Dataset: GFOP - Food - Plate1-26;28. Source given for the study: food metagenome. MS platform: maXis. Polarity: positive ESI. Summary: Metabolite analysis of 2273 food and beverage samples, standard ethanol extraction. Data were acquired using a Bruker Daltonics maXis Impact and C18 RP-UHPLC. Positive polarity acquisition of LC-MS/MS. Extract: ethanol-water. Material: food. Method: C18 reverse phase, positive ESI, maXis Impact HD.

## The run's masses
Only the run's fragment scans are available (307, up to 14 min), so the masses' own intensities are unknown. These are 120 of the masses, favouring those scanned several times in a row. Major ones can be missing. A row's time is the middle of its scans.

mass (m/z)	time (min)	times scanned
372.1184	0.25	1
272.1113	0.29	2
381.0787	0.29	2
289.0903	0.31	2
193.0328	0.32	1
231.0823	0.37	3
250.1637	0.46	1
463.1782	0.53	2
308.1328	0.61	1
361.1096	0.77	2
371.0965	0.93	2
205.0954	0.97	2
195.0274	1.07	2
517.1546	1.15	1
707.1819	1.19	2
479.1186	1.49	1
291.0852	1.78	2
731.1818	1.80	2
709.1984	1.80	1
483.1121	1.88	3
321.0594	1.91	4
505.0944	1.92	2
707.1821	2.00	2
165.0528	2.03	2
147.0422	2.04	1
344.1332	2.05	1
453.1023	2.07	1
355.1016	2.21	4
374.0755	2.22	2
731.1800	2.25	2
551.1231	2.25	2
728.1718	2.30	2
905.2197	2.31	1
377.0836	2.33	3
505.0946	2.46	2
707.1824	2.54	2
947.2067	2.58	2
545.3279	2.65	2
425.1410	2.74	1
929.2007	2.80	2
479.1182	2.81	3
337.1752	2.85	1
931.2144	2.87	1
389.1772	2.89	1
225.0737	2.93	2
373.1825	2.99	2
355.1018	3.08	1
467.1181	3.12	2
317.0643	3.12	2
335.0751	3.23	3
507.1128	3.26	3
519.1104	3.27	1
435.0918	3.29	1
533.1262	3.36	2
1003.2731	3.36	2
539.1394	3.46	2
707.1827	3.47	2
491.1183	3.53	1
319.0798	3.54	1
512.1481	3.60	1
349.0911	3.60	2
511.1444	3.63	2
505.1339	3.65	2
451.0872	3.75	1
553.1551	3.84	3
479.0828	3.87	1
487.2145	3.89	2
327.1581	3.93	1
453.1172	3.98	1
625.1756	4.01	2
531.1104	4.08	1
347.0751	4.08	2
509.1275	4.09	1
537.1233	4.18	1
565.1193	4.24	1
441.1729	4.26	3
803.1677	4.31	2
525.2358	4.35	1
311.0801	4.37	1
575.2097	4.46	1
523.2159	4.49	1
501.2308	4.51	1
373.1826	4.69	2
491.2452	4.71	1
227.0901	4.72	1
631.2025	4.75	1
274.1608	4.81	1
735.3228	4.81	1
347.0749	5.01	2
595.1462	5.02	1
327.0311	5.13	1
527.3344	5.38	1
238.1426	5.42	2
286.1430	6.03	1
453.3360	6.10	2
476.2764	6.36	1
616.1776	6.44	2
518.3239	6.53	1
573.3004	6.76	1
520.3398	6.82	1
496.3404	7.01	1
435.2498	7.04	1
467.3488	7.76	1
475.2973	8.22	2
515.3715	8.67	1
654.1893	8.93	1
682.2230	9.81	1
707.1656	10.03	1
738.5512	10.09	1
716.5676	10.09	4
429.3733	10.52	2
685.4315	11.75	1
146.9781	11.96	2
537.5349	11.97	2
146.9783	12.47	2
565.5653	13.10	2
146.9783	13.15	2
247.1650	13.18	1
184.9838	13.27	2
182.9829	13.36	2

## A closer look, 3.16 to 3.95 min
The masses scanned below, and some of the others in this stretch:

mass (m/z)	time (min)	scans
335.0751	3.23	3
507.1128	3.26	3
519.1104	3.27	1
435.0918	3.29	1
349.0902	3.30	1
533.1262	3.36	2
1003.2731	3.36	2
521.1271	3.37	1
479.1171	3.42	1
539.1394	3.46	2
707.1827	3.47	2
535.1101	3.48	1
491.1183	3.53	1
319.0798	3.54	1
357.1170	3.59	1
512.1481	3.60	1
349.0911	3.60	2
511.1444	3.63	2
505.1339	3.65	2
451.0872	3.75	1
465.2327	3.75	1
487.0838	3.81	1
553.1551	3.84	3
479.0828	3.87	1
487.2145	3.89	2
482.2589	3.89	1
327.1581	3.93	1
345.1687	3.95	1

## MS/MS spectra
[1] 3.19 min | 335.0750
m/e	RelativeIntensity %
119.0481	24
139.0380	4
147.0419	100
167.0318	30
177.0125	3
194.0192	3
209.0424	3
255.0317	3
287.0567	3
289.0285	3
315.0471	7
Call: Ion formula probably C16H15O8+.
Annotated peaks:
119.0481: C8H7O+
139.0380: C7H7O3+
147.0419: C9H7O2+
167.0318: C8H7O4+
Chance of each structure for C16H14O8 [M+H]+:
COC(=O)C(OC(=O)C=Cc1ccc(O)cc1)C1CC(=O)OC1=O, p=11%
none of these, p=89%

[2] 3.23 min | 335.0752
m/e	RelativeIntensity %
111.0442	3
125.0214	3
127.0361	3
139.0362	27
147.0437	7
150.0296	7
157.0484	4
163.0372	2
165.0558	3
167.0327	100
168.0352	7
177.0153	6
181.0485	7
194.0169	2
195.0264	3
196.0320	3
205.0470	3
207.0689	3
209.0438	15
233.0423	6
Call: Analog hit: 3`,4,4`,5,7-Pentahydroxyflavan | Oc1cc(O)c2c(c1)OC(c1ccc(O)c(O)c1)CC2O | [M+H]+ | delta +43.9898 | +CO2. That gives C16H14O8 ([M+H]+). The link is tentative.
Annotated peaks:
111.0442: C6H7O2+
127.0361: C6H7O3+
139.0362: C7H7O3+
147.0437: C9H7O2+
163.0372: C9H7O3+
167.0327: C8H7O4+
181.0485: C9H9O4+
195.0264: C9H7O5+
205.0470: C11H9O4+
209.0438: C10H9O5+
233.0423: C12H9O5+

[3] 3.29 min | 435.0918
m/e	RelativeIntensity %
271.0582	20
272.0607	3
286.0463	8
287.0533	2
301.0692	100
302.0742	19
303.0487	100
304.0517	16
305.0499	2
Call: Composition C20H19O11+; not identified further. Class: Flavonoids.
Annotated peaks:
271.0582: C15H11O5+
301.0692: C16H13O6+
303.0487: C15H11O7+
Chance of each structure:
Delphinidin 3-arabinoside, Oc1cc(O)c2cc(OC3OCC(O)C(O)C3O)c(-c3cc(O)c(O)c(O)c3)[o+]c2c1 as [M]+, p=29%
avicularin, O=c1c(OC2OC(CO)C(O)C2O)c(-c2ccc(O)c(O)c2)oc2cc(O)cc(O)c12 as [M+H]+, p=3%
none of these, p=68%

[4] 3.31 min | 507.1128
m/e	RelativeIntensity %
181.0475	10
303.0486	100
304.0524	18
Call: Composition C23H23O13+; not identified further.
Annotated peaks:
181.0475: C9H9O4+
303.0486: C15H11O7+

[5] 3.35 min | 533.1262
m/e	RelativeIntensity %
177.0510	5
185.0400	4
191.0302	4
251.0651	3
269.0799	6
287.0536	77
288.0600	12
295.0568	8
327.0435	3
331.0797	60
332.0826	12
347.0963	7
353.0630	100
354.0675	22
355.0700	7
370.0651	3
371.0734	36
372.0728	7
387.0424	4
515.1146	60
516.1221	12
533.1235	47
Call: C23H26NaO13+; most likely C23H26O13 as [M+Na]+. No structure assigned.
Annotated peaks:
269.0799: C16H13O4+
287.0536: C15H11O6+
331.0797: C17H15O7+
347.0963: C14H19O10+
515.1146: C23H24NaO12+
533.1235: C23H26NaO13+ (precursor)

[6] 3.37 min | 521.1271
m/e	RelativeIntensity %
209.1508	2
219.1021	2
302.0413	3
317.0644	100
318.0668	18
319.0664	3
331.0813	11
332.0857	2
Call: C24H25O13+; most likely C24H24O13 as [M+H]+. No structure assigned.
Annotated peaks:
317.0644: C16H13O7+

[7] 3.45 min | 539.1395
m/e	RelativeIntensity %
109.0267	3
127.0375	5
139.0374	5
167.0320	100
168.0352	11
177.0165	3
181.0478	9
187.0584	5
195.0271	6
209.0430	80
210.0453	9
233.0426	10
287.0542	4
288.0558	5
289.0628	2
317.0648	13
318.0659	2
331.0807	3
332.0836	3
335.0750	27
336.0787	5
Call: C24H27O14+; most likely C24H26O14 as [M+H]+. No structure assigned.
Annotated peaks:
127.0375: C6H7O3+
139.0374: C7H7O3+
167.0320: C8H7O4+
181.0478: C9H9O4+
187.0584: C8H11O5+
195.0271: C9H7O5+
209.0430: C10H9O5+
233.0426: C12H9O5+
287.0542: C15H11O6+

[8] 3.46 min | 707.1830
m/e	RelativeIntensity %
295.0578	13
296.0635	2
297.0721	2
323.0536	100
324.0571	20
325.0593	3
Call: Ion formula probably C32H35O18+.
Annotated peaks:
295.0578: C17H11O5+
323.0536: C18H11O6+

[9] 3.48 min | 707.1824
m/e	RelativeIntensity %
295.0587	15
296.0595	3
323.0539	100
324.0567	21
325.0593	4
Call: Ion formula probably C32H35O18+.
Annotated peaks:
295.0587: C17H11O5+
323.0539: C18H11O6+

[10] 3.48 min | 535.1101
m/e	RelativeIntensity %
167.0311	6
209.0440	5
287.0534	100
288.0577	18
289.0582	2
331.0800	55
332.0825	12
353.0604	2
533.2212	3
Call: Ion formula probably C24H23O14+.
Annotated peaks:
167.0311: C8H7O4+
209.0440: C10H9O5+
287.0534: C15H11O6+
331.0800: C17H15O7+
Chance of each structure:
Luteolin 7-O-(6''-malonylglucoside), O=C(O)CC(=O)OCC1OC(Oc2cc(O)c3c(=O)cc(-c4ccc(O)c(O)c4)oc3c2)C(O)C(O)C1O as [M+H]+, p=8%
O=C(O)CC(=O)OCC1OC(Oc2cc3c(O)cc(O)cc3[o+]c2-c2ccc(O)c(O)c2)C(O)C(O)C1O as [M]+, p=7%
none of these, p=85%

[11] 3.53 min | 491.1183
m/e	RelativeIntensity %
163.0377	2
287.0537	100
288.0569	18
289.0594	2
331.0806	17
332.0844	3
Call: Composition C23H23O12+; not identified further. Class: Flavonoids.
Annotated peaks:
287.0537: C15H11O6+
Chance of each structure for C23H23O12 [M]+:
Cyanidin 3-(6''-acetyl-galactoside), CC(=O)OCC1OC(Oc2cc3c(O)cc(O)cc3[o+]c2-c2ccc(O)c(O)c2)C(O)C(O)C1O, p=10%
none of these, p=90%

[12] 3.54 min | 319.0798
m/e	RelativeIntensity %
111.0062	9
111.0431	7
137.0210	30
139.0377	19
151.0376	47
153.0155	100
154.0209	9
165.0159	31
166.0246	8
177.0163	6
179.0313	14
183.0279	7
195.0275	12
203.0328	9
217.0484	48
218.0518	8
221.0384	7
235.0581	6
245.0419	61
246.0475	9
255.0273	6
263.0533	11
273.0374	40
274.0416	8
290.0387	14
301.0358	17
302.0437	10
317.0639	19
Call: C16H15O7+; most likely C16H14O7 as [M+H]+. No structure assigned.
Annotated peaks:
111.0062: C5H3O3+
111.0431: C6H7O2+
137.0210: C7H5O3+
139.0377: C7H7O3+
151.0376: C8H7O3+
153.0155: C7H5O4+
165.0159: C8H5O4+
177.0163: C9H5O4+
179.0313: C9H7O4+
183.0279: C8H7O5+
195.0275: C9H7O5+
203.0328: C11H7O4+
217.0484: C12H9O4+
235.0581: C12H11O5+
245.0419: C13H9O5+
263.0533: C13H11O6+
273.0374: C14H9O6+

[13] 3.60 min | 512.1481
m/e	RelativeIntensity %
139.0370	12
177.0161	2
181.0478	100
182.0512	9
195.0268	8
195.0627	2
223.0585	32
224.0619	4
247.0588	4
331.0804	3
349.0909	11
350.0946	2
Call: C23H27O13+; most likely C23H26O13 as [M+H]+. No structure assigned. What was isolated is the M+1 isotope of that ion.

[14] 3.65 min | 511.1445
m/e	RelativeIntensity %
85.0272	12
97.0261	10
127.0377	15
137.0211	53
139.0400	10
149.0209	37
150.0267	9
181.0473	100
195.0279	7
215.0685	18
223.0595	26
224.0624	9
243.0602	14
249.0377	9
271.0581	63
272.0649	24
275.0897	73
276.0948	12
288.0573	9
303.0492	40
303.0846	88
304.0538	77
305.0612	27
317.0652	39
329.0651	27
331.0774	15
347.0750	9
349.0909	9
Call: Ion formula probably C23H27O13+.
Annotated peaks:
85.0272: C4H5O2+
97.0261: C5H5O2+
127.0377: C6H7O3+
137.0211: C7H5O3+
149.0209: C8H5O3+
181.0473: C9H9O4+
195.0279: C9H7O5+
215.0685: C13H11O3+
223.0595: C11H11O5+
243.0602: C14H11O4+
249.0377: C12H9O6+
271.0581: C15H11O5+
275.0897: C15H15O5+
303.0492: C15H11O7+
303.0846: C16H15O6+
305.0612: C15H13O7+
331.0774: C17H15O7+
349.0909: C17H17O8+
Chance of each structure for C23H26O13 [M+H]+:
COc1cc(C(=O)C(=Cc2c(O)cc(O)cc2O)OC2OC(CO)C(O)C(O)C2O)cc(OC)c1O, p=8%
COc1cc(C2Oc3cc(O)cc(OC)c3C(=O)C2OC2OC(CO)C(O)C(O)C2O)cc(O)c1O, p=6%
none of these, p=86%

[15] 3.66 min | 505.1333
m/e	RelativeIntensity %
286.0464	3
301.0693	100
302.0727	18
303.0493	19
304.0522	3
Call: C24H25O12+; most likely C24H24O12 as [M+H]+. No structure assigned.
Annotated peaks:
301.0693: C16H13O6+
303.0493: C15H11O7+

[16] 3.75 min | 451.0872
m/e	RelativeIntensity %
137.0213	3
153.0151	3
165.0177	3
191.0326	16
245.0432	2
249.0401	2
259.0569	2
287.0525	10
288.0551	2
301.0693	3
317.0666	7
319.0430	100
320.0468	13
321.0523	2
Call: Tentatively Myricetin-3-O-xyloside, O=c1c(OC2OCC(O)C(O)C2O)c(-c2cc(O)c(O)c(O)c2)oc2cc(O)cc(O)c12 or a related isomer (C20H18O12, [M+H]+). Class: Flavonoids.
Annotated peaks:
191.0326: C10H7O4+
287.0525: C15H11O6+
319.0430: C15H11O8+

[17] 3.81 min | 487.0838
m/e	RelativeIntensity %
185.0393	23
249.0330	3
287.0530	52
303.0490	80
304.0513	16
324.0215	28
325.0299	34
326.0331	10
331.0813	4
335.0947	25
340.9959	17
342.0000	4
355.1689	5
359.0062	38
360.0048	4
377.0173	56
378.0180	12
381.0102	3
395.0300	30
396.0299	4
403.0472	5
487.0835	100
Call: Likely Hyperoside, O=c1c(OC2OC(CO)C(O)C(O)C2O)c(-c2ccc(O)c(O)c2)oc2cc(O)cc(O)c12 or a close isomer (C21H20O12, [M+Na]+). Class: Flavonoids.
Annotated peaks:
185.0393: C6H10NaO5+
303.0490: C15H11O7+
331.0813: C17H15O7+
395.0300: C18H12NaO9+
487.0835: C21H20NaO12+ (precursor)
Chance of each structure for C21H20O12 [M+Na]+:
Hyperoside, O=c1c(OC2OC(CO)C(O)C(O)C2O)c(-c2ccc(O)c(O)c2)oc2cc(O)cc(O)c12, p=23%
Isoquercitroside, O=c1c(OC2OC(C(O)CO)C(O)C2O)c(-c2ccc(O)c(O)c2)oc2cc(O)cc(O)c12, p=7%
Spiraeoside, O=c1c(O)c(-c2ccc(OC3OC(CO)C(O)C(O)C3O)c(O)c2)oc2cc(O)cc(O)c12, p=4%
none of these, p=66%

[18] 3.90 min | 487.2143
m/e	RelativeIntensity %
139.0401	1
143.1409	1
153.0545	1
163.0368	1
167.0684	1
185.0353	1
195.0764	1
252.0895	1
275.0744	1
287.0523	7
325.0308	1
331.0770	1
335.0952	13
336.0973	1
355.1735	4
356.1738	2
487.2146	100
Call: C21H36NaO11+; most likely C21H36O11 as [M+Na]+. No structure assigned.
Annotated peaks:
143.1409: C9H19O+
153.0545: C8H9O3+
167.0684: C9H11O3+
275.0744: C11H15O8+
355.1735: C18H27O7+
487.2146: C21H36NaO11+ (precursor)

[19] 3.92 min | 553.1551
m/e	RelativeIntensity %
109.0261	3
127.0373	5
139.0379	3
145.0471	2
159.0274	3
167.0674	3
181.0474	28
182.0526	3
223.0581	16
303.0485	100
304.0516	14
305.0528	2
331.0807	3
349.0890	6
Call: C25H29O14+; most likely C25H28O14 as [M+H]+. No structure assigned. A better scan would help confirm this.
Annotated peaks:
127.0373: C6H7O3+
181.0474: C9H9O4+
223.0581: C11H11O5+
303.0485: C15H11O7+
349.0890: C17H17O8+

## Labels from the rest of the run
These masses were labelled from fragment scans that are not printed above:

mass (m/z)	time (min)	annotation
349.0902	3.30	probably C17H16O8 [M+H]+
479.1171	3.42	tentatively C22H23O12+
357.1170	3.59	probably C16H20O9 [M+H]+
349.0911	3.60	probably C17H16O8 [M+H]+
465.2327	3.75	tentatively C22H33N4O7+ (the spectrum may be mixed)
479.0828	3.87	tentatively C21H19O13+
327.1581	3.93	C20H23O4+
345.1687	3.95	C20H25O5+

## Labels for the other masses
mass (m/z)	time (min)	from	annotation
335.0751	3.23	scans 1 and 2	probably C16H14O8 [M+H]+
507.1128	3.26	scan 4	C23H23O13+
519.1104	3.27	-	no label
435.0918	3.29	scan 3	C20H19O11+
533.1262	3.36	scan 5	probably C23H26O13 [M+Na]+
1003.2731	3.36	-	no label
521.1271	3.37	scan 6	probably C24H24O13 [M+H]+
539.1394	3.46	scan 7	probably C24H26O14 [M+H]+
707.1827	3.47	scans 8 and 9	tentatively C32H35O18+
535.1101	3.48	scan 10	tentatively C24H23O14+
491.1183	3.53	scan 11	C23H23O12+
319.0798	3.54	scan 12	probably C16H14O7 [M+H]+
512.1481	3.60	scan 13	perhaps an isotope peak of C23H27O13+
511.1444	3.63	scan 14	tentatively C23H27O13+
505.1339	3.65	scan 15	probably C24H24O12 [M+H]+
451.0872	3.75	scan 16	tentatively Myricetin-3-O-xyloside or an isomer, C20H18O12 [M+H]+
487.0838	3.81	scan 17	likely Hyperoside or an isomer, C21H20O12 [M+Na]+
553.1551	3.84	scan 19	probably C25H28O14 [M+H]+
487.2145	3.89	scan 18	probably C21H36O11 [M+Na]+
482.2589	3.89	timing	probably [M+NH4]+ of the molecule that gives 487.2145 (C21H36O11)

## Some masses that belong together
- At 3.89 min, 2 masses probably come from one molecule, C21H36O11: 487.2145 [M+Na]+ and 482.2589 [M+NH4]+.